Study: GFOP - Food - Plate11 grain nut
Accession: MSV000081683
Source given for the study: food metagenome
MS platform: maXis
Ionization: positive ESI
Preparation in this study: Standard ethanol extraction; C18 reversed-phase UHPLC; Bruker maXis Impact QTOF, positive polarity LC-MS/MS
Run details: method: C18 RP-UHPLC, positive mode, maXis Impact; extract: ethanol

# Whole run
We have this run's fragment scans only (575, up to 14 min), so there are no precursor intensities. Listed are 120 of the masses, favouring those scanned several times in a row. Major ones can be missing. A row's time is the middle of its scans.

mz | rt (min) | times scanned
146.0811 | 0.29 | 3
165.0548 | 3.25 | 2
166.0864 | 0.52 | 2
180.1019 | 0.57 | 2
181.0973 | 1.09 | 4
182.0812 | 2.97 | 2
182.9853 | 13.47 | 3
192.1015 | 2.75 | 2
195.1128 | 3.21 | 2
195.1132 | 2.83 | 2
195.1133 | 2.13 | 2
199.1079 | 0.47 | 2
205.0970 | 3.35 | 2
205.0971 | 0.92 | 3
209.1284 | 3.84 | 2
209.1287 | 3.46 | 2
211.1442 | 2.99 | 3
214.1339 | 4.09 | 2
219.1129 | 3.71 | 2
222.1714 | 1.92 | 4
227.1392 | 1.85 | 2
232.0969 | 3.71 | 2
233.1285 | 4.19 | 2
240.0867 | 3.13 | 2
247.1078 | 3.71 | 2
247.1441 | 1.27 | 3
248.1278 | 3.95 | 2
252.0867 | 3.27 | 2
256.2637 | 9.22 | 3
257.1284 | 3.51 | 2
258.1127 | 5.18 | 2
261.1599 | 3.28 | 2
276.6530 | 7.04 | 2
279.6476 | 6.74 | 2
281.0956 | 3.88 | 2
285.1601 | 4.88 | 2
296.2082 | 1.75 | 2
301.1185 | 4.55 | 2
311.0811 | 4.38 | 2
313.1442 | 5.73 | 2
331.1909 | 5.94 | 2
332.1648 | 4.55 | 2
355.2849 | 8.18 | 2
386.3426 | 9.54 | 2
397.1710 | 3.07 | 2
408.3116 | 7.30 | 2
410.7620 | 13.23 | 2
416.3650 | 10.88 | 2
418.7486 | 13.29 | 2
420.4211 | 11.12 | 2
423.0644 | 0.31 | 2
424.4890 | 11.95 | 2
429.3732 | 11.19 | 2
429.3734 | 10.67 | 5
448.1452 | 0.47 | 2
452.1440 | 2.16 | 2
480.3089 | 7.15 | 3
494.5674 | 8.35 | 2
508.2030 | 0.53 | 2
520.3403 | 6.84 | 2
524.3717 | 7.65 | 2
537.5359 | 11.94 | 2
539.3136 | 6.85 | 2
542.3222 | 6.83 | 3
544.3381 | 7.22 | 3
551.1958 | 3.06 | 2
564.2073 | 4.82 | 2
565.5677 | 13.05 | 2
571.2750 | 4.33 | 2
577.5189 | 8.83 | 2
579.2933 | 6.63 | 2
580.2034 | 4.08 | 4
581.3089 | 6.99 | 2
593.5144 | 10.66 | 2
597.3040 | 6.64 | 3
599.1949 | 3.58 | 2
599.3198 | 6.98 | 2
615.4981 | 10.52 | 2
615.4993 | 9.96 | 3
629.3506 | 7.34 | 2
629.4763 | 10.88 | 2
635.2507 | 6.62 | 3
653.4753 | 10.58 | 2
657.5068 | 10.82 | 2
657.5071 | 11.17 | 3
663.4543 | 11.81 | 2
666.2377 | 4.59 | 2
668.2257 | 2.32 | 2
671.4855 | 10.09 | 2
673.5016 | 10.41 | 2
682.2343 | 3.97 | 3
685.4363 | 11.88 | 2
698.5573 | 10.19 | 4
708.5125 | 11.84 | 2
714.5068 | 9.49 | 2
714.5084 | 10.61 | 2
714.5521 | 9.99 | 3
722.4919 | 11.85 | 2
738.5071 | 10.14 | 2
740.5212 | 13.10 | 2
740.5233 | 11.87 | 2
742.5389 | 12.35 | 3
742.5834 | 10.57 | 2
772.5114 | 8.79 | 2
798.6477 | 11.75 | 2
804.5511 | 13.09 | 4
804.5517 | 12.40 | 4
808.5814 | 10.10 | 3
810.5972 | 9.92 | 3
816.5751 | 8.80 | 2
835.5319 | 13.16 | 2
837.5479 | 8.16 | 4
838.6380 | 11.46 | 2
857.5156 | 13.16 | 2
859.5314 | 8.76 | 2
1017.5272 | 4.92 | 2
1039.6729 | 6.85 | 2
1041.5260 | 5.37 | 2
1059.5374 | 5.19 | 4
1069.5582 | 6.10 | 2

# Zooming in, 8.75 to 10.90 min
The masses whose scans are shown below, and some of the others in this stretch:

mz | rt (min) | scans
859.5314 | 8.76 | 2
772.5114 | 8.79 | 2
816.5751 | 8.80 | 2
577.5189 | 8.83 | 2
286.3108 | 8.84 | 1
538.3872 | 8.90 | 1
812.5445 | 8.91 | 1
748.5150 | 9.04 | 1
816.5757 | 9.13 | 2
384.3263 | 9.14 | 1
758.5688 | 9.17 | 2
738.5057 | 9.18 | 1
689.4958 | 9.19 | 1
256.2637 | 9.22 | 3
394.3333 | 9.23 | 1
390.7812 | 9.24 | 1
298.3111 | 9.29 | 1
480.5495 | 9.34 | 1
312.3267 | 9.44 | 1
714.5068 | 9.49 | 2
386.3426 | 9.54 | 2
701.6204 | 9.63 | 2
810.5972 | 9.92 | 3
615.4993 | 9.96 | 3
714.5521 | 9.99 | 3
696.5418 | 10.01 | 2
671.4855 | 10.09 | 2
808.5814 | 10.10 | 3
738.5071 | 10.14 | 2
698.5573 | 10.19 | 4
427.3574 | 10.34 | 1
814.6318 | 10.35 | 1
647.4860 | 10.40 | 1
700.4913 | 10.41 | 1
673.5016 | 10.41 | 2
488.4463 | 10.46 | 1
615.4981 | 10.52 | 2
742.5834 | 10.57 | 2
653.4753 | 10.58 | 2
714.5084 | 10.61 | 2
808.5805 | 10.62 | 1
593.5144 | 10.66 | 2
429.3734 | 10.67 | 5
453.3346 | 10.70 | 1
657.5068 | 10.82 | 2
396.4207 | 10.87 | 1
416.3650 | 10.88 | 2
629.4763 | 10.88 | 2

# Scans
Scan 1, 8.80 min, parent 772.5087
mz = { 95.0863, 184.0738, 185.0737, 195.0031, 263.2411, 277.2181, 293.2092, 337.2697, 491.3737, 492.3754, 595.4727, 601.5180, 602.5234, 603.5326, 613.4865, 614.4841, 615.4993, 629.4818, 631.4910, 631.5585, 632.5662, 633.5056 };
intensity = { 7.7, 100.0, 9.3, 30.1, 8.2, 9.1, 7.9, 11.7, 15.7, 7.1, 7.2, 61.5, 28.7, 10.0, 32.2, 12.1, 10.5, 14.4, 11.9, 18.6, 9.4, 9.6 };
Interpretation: Best ion formula, uncertain: C41H75NO10P+.
Peak formulas, by exact mass: m/z 615.4993 C39H67O5+; m/z 614.4841 C39H67O3P+•; m/z 601.5180 C39H69O4+; m/z 491.3737 C30H51O5+; m/z 184.0738 C5H15NO4P+; m/z 95.0863 C7H11+

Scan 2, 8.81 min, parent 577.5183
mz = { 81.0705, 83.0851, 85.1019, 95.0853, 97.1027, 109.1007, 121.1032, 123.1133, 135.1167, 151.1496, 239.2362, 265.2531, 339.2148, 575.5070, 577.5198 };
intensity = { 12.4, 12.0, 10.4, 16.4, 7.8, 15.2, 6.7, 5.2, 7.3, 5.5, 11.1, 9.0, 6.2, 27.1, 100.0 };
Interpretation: Composition C37H69O4+; not identified further. Likely class: Glycerolipids.
Peak formulas, by exact mass: m/z 577.5198 precursor; m/z 265.2531 C18H33O+; m/z 135.1167 C10H15+; m/z 109.1007 C8H13+; m/z 95.0853 C7H11+; m/z 85.1019 C6H13+; m/z 83.0851 C6H11+; m/z 81.0705 C6H9+

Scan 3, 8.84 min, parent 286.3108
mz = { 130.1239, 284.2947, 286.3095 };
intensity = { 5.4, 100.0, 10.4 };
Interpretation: Composition C18H40NO+; not identified further.

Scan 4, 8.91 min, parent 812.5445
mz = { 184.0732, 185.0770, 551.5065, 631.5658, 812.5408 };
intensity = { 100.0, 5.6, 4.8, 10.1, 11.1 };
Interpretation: Ion C44H79NO10P+, likely [M+H]+ of C44H78NO10P; structure open. Likely class: Glycerophospholipids.
Peak formulas, by exact mass: m/z 812.5408 precursor; m/z 631.5658 C41H75O4+; m/z 184.0732 C5H15NO4P+

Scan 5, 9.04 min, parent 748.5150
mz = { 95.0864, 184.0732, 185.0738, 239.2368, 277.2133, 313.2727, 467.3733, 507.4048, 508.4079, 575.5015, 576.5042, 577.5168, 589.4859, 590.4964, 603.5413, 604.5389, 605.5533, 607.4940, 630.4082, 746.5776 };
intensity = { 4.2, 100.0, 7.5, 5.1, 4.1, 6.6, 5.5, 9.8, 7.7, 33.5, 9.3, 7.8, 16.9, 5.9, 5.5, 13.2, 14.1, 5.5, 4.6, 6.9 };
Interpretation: Best ion formula, uncertain: C39H75NO10P+. This scan alone may not settle the call.
Peak formulas, by exact mass: m/z 607.4940 C37H67O6+; m/z 589.4859 C37H65O5+; m/z 507.4048 C31H55O5+; m/z 467.3733 C28H51O5+; m/z 239.2368 C16H31O+; m/z 184.0732 C5H15NO4P+; m/z 95.0864 C7H11+

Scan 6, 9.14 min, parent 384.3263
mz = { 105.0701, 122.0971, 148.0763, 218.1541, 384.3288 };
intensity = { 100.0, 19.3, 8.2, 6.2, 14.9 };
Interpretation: Ion C26H42NO+, likely [M+H]+ of C26H41NO; structure open. Likely class: Fatty Acyls.
Peak formulas, by exact mass: m/z 384.3288 precursor; m/z 218.1541 C14H20NO+; m/z 148.0763 C9H10NO+; m/z 122.0971 C8H12N+; m/z 105.0701 C8H9+

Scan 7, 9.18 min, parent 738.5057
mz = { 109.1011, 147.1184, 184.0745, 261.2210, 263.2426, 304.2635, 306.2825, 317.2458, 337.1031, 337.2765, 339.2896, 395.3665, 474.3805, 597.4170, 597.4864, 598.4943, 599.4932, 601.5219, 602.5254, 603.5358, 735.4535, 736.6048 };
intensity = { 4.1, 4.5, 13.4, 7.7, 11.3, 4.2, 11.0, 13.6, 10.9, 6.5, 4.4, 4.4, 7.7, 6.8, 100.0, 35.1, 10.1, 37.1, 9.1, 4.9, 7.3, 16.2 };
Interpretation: Composition C41H73NO8P+; not identified further.

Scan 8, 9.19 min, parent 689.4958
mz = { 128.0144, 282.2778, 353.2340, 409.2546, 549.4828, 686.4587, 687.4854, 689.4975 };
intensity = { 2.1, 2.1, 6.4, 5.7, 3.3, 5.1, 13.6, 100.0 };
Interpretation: Best ion formula, uncertain: C39H70NaO8+. This scan alone may not settle the call.

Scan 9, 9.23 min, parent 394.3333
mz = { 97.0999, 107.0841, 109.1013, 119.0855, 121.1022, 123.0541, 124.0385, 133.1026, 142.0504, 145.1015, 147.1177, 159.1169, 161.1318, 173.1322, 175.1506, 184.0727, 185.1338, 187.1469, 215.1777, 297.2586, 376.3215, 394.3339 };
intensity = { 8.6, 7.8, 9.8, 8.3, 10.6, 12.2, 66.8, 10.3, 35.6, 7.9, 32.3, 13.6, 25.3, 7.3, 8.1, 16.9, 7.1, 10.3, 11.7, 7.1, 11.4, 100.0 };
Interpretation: Low-mass fragments fit 173.1322 C13H17+, 159.1169 C12H15+, 147.1177 C11H15+, 145.1015 C11H13+, 142.0504 C6H8NO3+, 119.0855 C9H11+, 109.1013 C8H13+.

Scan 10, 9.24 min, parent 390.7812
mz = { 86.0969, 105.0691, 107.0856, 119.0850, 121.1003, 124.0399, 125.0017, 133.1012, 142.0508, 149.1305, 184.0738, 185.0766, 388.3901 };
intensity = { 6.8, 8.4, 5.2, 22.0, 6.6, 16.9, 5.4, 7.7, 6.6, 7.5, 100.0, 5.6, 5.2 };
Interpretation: Low-mass fragments fit 133.1012 C10H13+, 124.0399 C6H6NO2+, 107.0856 C8H11+, 86.0969 C5H12N+.

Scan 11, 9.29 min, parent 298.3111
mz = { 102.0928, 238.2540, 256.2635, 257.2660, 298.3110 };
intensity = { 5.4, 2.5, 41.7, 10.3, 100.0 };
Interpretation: Ion C19H40NO+, likely [M+H]+ of C19H39NO; structure open.
Peak formulas, by exact mass: m/z 298.3110 precursor; m/z 256.2635 C16H34NO+; m/z 238.2540 C16H32N+

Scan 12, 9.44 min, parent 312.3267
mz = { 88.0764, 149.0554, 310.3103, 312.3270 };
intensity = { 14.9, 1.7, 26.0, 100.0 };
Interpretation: Ion C20H42NO+, likely [M+H]+ of C20H41NO; structure open.

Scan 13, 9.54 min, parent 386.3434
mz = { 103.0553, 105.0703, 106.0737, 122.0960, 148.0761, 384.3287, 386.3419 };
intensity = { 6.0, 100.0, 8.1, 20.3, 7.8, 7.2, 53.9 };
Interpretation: A weak lead: FA 18:1 amide of phenethylamine, C26H43NO, [M+H]+.
Peak formulas, by exact mass: m/z 386.3419 precursor; m/z 148.0761 C9H10NO+; m/z 122.0960 C8H12N+; m/z 105.0703 C8H9+; m/z 103.0553 C8H7+

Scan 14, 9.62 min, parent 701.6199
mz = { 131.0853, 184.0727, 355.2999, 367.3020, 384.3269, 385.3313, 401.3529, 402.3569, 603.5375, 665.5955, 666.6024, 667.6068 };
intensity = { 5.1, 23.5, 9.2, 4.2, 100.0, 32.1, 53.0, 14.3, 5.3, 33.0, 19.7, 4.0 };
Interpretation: Best ion formula, uncertain: C44H81N2O4+. Likely class: Fatty Acyls.
Ranked candidates for C44H80N2O4 [M+H]+: 0.28 CCCCCCC(O)CCCCCCCCCCC(=O)NCc1cccc(CNC(=O)CCCCCCCCCCC(O)CCCCCC)c1; 0.17 CCCCCCC(O)CCCCCCCCCCC(=O)NCc1ccc(CNC(=O)CCCCCCCCCCC(O)CCCCCC)cc1; 0.03 CCCCCCCC(O)CCCCCCCCCC(=O)NCc1cccc(CNC(=O)CCCCCCCCCC(O)CCCCCCC)c1; 0.52 something else
Peak formulas, by exact mass: m/z 603.5375 C39H71O4+; m/z 401.3529 C26H45N2O+; m/z 384.3269 C26H42NO+; m/z 355.2999 C25H39O+; m/z 131.0853 C10H11+

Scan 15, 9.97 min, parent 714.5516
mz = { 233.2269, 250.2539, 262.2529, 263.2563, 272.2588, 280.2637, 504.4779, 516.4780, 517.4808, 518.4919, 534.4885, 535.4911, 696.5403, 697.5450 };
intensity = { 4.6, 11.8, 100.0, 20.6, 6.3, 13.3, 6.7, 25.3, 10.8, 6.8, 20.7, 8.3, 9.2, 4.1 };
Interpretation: A weak lead: HexCer 34:2;O3, C40H75NO9, [M+H]+.
Peak formulas, by exact mass: m/z 696.5403 C40H74NO8+; m/z 534.4885 C34H64NO3+; m/z 516.4780 C34H62NO2+; m/z 504.4779 C33H62NO2+; m/z 280.2637 C18H34NO+; m/z 272.2588 C16H34NO2+; m/z 262.2529 C18H32N+; m/z 250.2539 C17H32N+; m/z 233.2269 C17H29+

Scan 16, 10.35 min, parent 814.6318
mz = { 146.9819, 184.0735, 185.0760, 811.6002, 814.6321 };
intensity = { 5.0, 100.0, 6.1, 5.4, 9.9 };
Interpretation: Ion C46H89NO8P+, likely [M+H]+ of C46H88NO8P; structure open. Likely class: Glycerophospholipids.
Peak formulas, by exact mass: m/z 814.6321 precursor; m/z 184.0735 C5H15NO4P+

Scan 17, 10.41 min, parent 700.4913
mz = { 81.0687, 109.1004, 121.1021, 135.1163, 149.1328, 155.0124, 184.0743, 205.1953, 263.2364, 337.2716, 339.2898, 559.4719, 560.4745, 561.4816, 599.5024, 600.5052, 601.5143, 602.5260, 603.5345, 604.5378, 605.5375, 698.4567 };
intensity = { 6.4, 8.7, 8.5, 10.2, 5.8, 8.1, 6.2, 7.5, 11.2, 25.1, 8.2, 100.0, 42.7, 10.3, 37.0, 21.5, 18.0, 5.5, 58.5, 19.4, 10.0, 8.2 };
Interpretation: The ion is best explained as C38H71NO8P+.
Peak formulas, by exact mass: m/z 559.4719 C36H63O4+; m/z 339.2898 C21H39O3+; m/z 205.1953 C15H25+; m/z 184.0743 C5H15NO4P+; m/z 149.1328 C11H17+; m/z 135.1163 C10H15+; m/z 121.1021 C9H13+

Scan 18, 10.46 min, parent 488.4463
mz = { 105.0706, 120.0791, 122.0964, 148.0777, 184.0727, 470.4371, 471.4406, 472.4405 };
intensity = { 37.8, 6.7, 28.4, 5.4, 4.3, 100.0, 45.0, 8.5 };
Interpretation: Ion C32H58NO2+, likely [M+H]+ of C32H57NO2; structure open. Likely class: Fatty Acyls.
Peak formulas, by exact mass: m/z 470.4371 C32H56NO+; m/z 122.0964 C8H12N+; m/z 105.0706 C8H9+

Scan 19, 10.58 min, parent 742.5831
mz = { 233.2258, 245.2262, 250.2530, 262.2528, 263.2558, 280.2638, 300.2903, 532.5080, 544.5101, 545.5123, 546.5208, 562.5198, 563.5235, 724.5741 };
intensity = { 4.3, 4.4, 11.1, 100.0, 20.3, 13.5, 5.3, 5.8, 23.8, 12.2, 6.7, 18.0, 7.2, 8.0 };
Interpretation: Ion C42H80NO9+, likely [M+H]+ of C42H79NO9; structure open. Likely class: Sphingolipids.
Peak formulas, by exact mass: m/z 724.5741 C42H78NO8+; m/z 562.5198 C36H68NO3+; m/z 544.5101 C36H66NO2+; m/z 532.5080 C35H66NO2+; m/z 300.2903 C18H38NO2+; m/z 280.2638 C18H34NO+; m/z 262.2528 C18H32N+; m/z 250.2530 C17H32N+; m/z 245.2262 C18H29+

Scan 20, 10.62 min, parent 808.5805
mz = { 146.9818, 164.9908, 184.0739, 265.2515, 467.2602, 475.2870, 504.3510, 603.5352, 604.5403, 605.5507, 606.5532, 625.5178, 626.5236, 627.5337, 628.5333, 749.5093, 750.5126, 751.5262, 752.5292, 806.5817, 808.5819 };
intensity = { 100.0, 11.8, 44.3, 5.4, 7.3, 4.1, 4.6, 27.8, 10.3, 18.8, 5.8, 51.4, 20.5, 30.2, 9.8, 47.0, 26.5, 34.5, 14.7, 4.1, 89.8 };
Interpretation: Composition C44H84NNaO8P+; not identified further. Likely class: Glycerophospholipids.
Peak formulas, by exact mass: m/z 808.5819 precursor; m/z 751.5262 C41H77NaO8P+; m/z 749.5093 C41H75NaO8P+; m/z 265.2515 C16H34NaO+; m/z 146.9818 C2H5NaO4P+

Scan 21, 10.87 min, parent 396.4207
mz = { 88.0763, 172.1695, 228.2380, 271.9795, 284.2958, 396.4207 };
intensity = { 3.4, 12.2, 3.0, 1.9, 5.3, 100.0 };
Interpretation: Composition C26H54NO+; not identified further.
Peak formulas, by exact mass: m/z 396.4207 precursor; m/z 284.2958 C18H38NO+; m/z 172.1695 C10H22NO+; m/z 88.0763 C4H10NO+

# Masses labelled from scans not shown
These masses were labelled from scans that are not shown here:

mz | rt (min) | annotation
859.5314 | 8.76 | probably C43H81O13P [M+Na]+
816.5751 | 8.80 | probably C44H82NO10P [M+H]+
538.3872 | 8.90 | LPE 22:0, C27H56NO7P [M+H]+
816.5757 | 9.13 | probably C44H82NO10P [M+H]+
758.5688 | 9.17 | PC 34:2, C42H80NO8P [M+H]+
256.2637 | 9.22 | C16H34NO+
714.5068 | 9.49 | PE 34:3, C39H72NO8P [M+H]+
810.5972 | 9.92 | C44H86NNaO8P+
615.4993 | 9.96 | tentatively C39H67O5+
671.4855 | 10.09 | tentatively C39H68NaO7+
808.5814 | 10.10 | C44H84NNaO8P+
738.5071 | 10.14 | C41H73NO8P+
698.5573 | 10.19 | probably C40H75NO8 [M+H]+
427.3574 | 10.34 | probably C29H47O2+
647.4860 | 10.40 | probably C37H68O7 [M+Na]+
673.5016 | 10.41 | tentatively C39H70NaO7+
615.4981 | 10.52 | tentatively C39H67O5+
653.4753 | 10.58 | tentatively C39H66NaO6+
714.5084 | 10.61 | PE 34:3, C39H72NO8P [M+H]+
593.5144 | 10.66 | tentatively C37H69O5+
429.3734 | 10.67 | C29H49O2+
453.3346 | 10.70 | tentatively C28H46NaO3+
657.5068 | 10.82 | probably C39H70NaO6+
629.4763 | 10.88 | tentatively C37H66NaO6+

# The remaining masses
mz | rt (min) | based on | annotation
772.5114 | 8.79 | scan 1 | tentatively C41H75NO10P+
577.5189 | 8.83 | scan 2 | C37H69O4+
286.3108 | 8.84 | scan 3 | probably C18H40NO+
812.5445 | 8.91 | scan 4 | probably C44H78NO10P [M+H]+
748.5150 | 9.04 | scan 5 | tentatively C39H75NO10P+
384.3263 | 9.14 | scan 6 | probably C26H41NO [M+H]+
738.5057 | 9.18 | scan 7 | probably C41H73NO8P+
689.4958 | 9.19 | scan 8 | tentatively C39H70NaO8+
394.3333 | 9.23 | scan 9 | unassigned
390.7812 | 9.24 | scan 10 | unassigned
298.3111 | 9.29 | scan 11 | probably C19H39NO [M+H]+
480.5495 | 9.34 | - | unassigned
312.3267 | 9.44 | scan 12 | probably C20H41NO [M+H]+
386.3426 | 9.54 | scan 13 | tentatively FA 18:1 amide of phenethylamine, C26H43NO [M+H]+
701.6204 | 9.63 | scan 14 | tentatively C44H81N2O4+
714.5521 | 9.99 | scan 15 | tentatively HexCer 34:2;O3, C40H75NO9 [M+H]+
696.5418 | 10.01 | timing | probably [M+H-H2O]+ of the molecule that gives 714.5521 (tentatively HexCer 34:2;O3)
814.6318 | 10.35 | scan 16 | probably C46H88NO8P [M+H]+
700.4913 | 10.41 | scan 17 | C38H71NO8P+
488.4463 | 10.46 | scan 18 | probably C32H57NO2 [M+H]+
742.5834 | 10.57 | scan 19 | probably C42H79NO9 [M+H]+
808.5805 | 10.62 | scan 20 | C44H84NNaO8P+
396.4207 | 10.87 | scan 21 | C26H54NO+
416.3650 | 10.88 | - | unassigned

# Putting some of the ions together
- At 9.99 min, 2 masses probably come from one molecule, tentatively HexCer 34:2;O3 (C40H75NO9): 714.5521 [M+H]+ and 696.5418 [M+H-H2O]+.